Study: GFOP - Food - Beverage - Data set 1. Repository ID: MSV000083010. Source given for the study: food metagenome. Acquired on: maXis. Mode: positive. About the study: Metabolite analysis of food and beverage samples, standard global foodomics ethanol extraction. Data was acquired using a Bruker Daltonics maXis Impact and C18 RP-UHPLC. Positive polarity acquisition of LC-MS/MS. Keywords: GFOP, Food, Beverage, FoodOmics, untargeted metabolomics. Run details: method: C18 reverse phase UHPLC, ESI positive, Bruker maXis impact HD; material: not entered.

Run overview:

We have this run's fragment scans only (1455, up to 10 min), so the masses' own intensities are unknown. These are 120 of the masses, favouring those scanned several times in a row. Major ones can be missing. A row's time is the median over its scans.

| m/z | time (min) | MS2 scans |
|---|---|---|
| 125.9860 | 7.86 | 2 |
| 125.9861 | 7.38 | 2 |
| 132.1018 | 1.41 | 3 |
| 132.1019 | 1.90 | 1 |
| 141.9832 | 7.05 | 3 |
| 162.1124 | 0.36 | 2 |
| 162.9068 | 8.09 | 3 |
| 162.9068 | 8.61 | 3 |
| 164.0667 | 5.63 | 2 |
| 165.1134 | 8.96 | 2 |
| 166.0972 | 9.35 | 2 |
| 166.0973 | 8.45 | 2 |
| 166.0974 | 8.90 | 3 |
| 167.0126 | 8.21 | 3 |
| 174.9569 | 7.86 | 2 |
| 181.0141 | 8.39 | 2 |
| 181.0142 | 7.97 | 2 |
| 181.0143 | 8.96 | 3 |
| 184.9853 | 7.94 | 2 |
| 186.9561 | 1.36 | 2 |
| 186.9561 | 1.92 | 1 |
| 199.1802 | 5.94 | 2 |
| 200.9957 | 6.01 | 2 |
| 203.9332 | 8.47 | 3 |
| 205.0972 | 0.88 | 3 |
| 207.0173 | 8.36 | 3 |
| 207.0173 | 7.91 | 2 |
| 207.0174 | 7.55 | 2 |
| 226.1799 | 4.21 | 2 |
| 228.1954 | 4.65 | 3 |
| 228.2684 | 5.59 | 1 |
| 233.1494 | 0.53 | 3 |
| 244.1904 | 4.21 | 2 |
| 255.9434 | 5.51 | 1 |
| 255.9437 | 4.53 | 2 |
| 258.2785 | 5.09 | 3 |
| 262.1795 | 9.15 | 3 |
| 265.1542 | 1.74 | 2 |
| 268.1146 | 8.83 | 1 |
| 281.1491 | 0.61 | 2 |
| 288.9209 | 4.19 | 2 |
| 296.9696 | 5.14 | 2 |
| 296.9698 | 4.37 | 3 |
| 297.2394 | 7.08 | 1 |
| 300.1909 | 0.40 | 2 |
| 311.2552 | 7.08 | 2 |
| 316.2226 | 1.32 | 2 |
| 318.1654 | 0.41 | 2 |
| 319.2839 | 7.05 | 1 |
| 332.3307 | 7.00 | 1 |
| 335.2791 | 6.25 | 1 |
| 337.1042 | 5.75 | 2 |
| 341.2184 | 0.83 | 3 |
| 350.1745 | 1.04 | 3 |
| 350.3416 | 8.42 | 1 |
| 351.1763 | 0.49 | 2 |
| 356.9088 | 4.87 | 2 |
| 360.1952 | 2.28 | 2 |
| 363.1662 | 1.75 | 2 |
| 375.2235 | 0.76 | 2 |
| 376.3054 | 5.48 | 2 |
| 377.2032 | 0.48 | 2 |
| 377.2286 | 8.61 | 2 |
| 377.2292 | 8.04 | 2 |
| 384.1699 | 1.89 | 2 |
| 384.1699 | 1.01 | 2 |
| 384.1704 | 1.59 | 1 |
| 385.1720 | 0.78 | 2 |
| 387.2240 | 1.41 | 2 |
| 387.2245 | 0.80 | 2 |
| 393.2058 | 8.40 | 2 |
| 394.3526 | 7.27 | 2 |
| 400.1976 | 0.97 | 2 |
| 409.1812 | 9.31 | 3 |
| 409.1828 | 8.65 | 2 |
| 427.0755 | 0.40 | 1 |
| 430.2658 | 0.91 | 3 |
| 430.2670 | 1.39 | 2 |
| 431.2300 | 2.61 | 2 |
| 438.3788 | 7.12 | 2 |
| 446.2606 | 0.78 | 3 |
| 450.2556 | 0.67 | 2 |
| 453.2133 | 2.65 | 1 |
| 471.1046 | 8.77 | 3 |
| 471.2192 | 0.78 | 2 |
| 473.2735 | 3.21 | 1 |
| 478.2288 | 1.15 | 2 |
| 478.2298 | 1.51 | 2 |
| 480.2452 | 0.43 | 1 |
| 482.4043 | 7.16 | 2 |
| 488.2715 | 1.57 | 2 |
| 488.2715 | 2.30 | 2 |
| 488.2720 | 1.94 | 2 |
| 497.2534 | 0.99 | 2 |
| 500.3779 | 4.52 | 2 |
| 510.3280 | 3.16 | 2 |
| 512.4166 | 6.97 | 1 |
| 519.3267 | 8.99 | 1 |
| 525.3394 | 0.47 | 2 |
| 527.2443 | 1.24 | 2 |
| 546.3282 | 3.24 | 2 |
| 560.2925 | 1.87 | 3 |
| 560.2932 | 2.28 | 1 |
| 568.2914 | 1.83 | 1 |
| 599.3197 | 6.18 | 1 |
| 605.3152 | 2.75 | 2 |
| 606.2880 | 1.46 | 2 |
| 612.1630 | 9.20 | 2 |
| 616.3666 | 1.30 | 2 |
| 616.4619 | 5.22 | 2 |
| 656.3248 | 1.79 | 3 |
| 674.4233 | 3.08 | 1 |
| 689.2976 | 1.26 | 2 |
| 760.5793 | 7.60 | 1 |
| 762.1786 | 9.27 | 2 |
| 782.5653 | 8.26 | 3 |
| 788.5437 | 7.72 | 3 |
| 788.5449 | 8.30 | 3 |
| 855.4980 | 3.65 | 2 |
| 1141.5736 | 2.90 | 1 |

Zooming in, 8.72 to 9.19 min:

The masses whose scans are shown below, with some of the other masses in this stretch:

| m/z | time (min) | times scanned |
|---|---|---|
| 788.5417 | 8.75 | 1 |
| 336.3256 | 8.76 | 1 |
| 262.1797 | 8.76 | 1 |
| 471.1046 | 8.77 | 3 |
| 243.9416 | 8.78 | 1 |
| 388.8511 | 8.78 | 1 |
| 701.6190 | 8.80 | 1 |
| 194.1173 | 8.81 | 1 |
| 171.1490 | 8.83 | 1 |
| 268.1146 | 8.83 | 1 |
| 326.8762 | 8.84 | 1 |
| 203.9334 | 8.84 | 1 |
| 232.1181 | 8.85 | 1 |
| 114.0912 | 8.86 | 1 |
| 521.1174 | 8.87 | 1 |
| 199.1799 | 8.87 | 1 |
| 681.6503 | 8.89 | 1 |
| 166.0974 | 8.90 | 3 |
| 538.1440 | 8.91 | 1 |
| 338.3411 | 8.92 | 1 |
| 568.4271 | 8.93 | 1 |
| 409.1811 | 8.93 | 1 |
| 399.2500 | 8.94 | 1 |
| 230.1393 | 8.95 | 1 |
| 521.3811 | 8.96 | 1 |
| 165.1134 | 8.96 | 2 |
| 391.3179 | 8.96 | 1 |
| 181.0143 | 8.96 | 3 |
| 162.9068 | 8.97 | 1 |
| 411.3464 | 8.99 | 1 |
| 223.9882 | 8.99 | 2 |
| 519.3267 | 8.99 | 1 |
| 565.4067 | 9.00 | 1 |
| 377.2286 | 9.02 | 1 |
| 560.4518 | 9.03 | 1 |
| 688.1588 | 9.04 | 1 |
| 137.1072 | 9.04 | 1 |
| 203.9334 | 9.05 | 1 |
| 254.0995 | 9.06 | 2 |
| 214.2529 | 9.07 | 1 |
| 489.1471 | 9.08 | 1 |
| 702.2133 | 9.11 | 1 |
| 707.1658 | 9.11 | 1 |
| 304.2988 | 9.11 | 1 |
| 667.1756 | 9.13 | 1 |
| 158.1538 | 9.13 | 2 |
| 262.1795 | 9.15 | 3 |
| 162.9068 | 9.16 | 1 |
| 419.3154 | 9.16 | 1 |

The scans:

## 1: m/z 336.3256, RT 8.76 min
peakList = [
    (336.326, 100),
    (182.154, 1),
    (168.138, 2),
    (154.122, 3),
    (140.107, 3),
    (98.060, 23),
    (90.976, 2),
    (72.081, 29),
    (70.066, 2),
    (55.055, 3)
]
Composition C22H42NO+; not identified further. Likely class: Pyrrolidines.

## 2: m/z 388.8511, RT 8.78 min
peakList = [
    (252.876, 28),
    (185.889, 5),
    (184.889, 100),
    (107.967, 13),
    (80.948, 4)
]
Likely inorganic or metal-containing ion.

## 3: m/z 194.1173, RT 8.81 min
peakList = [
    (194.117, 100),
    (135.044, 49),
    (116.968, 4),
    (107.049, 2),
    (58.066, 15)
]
Precursor loses C3H9N to 135.044. [M]+ of C11H16NO2; best candidate, uncertain: (4-carboxyphenyl)methyl-trimethylazanium, C[N+](C)(C)Cc1ccc(C(=O)O)cc1.
Possible structures for C11H16NO2 [M]+ (probability):
(4-carboxyphenyl)methyl-trimethylazanium, C[N+](C)(C)Cc1ccc(C(=O)O)cc1: 0.57
(3-carboxyphenyl)methyl-trimethylazanium, C[N+](C)(C)Cc1cccc(C(=O)O)c1: 0.06
none of these: 0.37

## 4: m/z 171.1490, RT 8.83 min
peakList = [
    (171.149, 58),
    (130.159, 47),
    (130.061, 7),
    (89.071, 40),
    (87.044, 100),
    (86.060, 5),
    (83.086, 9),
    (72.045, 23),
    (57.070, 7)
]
Ion C9H19N2O+, likely [M+H]+ of C9H18N2O; structure open. Some main peaks are unassigned, so the spectrum may be mixed.

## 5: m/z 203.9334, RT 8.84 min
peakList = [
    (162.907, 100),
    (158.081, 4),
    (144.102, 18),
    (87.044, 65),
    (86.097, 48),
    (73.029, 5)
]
No formula scored well. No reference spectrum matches.

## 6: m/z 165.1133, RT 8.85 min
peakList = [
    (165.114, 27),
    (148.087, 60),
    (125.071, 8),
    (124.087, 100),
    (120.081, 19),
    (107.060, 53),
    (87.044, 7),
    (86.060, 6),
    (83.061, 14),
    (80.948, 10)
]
Composition C8H13N4+; not identified further.

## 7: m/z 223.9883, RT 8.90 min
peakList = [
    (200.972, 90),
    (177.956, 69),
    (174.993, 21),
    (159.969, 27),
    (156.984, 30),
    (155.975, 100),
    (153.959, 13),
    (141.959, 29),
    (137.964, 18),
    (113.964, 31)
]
Likely inorganic or metal-containing ion.

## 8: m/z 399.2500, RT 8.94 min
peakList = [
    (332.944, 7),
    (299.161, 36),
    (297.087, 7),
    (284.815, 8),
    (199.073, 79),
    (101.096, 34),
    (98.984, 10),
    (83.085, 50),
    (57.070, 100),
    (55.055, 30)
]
Likely Tri(butoxyethyl)phosphate, CCCCOCCOP(=O)(OCCOCCCC)OCCOCCCC (C18H39O7P, [M+H]+). Likely class: Organic phosphoric acids and derivatives.
Possible structures for C18H39O7P [M+H]+ (probability):
Tri(butoxyethyl)phosphate, CCCCOCCOP(=O)(OCCOCCCC)OCCOCCCC: 0.72
none of these: 0.28

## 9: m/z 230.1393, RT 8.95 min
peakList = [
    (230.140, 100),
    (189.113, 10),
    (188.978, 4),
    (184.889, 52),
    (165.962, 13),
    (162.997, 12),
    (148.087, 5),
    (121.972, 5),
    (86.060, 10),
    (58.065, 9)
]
Fragments with one fitting formula: 148.087 C8H10N3+, 86.060 C4H8NO+, 58.065 C3H8N+. No formula scored well. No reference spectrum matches.

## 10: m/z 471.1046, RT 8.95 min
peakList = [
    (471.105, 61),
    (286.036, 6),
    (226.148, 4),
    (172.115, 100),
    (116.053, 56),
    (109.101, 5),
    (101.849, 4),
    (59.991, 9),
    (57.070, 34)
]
Probably not a sample metabolite as such: aluminium adduct ion, AlC17H25O12Na+.

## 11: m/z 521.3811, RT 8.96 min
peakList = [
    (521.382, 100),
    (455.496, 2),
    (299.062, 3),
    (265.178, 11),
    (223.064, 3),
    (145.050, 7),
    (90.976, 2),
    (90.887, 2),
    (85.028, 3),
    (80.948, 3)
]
Fragments with one fitting formula: 145.050 C6H9O4+, 85.028 C4H5O2+. No formula scored well. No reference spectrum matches.

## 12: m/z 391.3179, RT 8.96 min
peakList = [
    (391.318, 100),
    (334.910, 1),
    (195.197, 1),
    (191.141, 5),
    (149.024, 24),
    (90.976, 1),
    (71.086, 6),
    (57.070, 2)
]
Fragments with one fitting formula: 71.086 C5H11+, 57.070 C4H9+. Formula candidates: C23H44NaO3+, score 0.14. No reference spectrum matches.

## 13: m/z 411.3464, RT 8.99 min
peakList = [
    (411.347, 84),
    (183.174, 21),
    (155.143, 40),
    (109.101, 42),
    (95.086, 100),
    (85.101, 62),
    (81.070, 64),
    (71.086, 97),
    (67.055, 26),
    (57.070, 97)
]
Ion formula probably C25H47O4+.

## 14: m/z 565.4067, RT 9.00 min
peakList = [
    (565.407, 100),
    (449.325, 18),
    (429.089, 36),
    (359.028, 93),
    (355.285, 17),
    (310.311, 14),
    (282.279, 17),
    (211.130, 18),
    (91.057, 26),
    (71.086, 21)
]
Composition C31H58NaO7+; not identified further. Another ion of the same compound would help confirm this.

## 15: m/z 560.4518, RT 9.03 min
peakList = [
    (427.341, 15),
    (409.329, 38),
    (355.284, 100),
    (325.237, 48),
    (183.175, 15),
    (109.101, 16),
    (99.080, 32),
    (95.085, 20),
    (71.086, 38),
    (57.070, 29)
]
Ion formula probably C31H62NO7+.

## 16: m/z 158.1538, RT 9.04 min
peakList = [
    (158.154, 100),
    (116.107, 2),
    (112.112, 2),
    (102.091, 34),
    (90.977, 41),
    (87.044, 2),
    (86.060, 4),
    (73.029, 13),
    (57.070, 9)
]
Precursor loses C4H8 to 102.091. Ion formula probably C9H20NO+.

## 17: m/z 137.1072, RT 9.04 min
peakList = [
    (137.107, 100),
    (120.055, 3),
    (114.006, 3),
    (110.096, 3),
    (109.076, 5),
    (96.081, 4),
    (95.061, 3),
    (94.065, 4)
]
Composition C8H13N2+; not identified further.

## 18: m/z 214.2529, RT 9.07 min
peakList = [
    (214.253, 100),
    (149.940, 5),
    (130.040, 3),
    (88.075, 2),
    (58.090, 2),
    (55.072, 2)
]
Composition C14H32N+; not identified further.

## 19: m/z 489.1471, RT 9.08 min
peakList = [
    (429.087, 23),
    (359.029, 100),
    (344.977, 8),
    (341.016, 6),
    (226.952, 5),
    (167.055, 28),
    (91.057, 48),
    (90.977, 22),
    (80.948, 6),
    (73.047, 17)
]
Likely siloxane background ion.

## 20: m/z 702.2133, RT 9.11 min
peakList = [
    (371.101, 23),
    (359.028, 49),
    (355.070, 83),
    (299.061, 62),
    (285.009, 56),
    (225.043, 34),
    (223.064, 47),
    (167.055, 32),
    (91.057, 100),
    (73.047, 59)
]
Likely siloxane background ion.

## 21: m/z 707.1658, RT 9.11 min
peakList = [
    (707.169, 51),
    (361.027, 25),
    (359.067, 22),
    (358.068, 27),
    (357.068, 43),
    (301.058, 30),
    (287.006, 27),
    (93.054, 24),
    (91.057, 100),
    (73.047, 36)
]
Fragments with one fitting formula: 93.054 C3H9O3+. No formula scored well. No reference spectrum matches.

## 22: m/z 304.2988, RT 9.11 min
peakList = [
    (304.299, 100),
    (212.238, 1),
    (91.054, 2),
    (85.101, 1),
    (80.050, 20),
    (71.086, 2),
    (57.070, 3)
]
[M]+ of C21H38N; a weak lead is Benzododecinium, CCCCCCCCCCCC[N+](C)(C)Cc1ccccc1 or something close to it.

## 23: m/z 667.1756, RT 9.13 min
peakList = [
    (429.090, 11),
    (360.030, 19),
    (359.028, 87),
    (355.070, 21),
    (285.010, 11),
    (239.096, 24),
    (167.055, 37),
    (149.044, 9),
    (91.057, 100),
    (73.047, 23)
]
Likely siloxane background ion.

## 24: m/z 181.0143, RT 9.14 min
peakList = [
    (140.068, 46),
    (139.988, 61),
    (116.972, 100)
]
Likely inorganic or metal-containing ion.

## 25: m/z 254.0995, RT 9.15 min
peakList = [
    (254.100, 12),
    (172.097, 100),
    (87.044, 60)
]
[M+Na]+ of C10H17NO5; best candidate, uncertain: 2-[acetyl(2-acetyloxyethyl)amino]ethyl acetate, CC(=O)OCCN(CCOC(C)=O)C(C)=O. Likely class: Carboxylic acids and derivatives.
Possible structures for C10H17NO5 [M+Na]+ (probability):
2-[acetyl(2-acetyloxyethyl)amino]ethyl acetate, CC(=O)OCCN(CCOC(C)=O)C(C)=O: 0.65
none of these: 0.35

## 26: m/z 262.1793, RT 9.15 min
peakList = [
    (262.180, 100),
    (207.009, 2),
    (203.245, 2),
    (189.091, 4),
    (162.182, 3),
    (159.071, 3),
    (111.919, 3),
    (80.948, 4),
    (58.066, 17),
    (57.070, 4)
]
Ion C16H24NO2+, likely [M+H]+ of C16H23NO2; structure open.

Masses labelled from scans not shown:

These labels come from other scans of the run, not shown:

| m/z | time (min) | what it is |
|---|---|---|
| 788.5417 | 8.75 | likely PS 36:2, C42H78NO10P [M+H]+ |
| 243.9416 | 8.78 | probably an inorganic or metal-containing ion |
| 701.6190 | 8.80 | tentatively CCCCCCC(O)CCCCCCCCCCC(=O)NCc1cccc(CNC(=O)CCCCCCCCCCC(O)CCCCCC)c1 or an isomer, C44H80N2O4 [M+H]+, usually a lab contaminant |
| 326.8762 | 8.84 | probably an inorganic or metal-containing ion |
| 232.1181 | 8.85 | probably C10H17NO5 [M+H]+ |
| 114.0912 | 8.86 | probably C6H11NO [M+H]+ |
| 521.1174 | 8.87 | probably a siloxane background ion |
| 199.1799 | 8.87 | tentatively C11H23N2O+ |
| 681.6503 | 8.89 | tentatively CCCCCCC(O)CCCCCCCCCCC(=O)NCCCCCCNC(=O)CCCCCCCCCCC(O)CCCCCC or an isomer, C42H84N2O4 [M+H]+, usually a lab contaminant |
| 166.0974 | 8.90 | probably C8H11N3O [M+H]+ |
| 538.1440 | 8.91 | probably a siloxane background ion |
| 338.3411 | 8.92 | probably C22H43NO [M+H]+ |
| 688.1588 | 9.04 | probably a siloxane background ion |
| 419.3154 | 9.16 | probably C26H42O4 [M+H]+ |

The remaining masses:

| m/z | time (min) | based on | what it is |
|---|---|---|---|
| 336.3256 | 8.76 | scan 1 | C22H42NO+ |
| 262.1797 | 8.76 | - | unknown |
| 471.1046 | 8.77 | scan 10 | probably an aluminium adduct ion |
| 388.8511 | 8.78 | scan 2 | probably an inorganic or metal-containing ion |
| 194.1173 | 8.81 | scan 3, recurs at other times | tentatively (4-carboxyphenyl)methyl-trimethylazanium, C11H16NO2 [M]+, usually a lab contaminant (perhaps background, or a peak's tail) |
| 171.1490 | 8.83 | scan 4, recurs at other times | probably C9H18N2O [M+H]+ (the spectrum may be mixed) (perhaps background, or a peak's tail) |
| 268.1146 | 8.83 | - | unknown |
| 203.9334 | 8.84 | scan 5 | unknown |
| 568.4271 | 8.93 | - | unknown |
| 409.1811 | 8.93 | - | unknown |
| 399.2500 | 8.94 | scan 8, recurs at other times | likely Tri(butoxyethyl)phosphate, C18H39O7P [M+H]+, usually a lab contaminant (perhaps background, or a peak's tail) |
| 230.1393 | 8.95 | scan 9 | unknown |
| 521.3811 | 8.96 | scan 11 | unknown |
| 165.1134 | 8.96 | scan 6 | C8H13N4+ |
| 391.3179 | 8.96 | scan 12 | unknown |
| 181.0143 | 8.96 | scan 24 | probably an inorganic or metal-containing ion |
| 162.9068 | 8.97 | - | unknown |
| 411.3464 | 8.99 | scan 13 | tentatively C25H47O4+ |
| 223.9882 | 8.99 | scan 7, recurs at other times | probably an inorganic or metal-containing ion (perhaps background, or a peak's tail) |
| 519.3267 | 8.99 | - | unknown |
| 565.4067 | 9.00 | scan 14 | probably C31H58NaO7+ |
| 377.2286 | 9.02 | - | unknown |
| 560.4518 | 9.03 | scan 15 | tentatively C31H62NO7+ |
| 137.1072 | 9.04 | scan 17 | C8H13N2+ |
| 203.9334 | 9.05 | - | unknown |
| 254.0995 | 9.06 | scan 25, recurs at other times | tentatively 2-[acetyl(2-acetyloxyethyl)amino]ethyl acetate, C10H17NO5 [M+Na]+, usually a lab contaminant (perhaps background, or a peak's tail) |
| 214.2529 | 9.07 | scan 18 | probably C14H32N+ |
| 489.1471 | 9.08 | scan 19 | probably a siloxane background ion |
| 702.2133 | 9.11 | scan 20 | probably a siloxane background ion |
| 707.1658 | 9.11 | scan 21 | unknown |
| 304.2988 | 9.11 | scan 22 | tentatively Benzododecinium or an isomer, C21H38N [M]+, usually a lab contaminant |
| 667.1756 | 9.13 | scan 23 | probably a siloxane background ion |
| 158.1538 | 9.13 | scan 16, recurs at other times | tentatively C9H20NO+ (perhaps background, or a peak's tail) |
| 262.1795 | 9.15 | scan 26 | probably C16H23NO2 [M+H]+ |
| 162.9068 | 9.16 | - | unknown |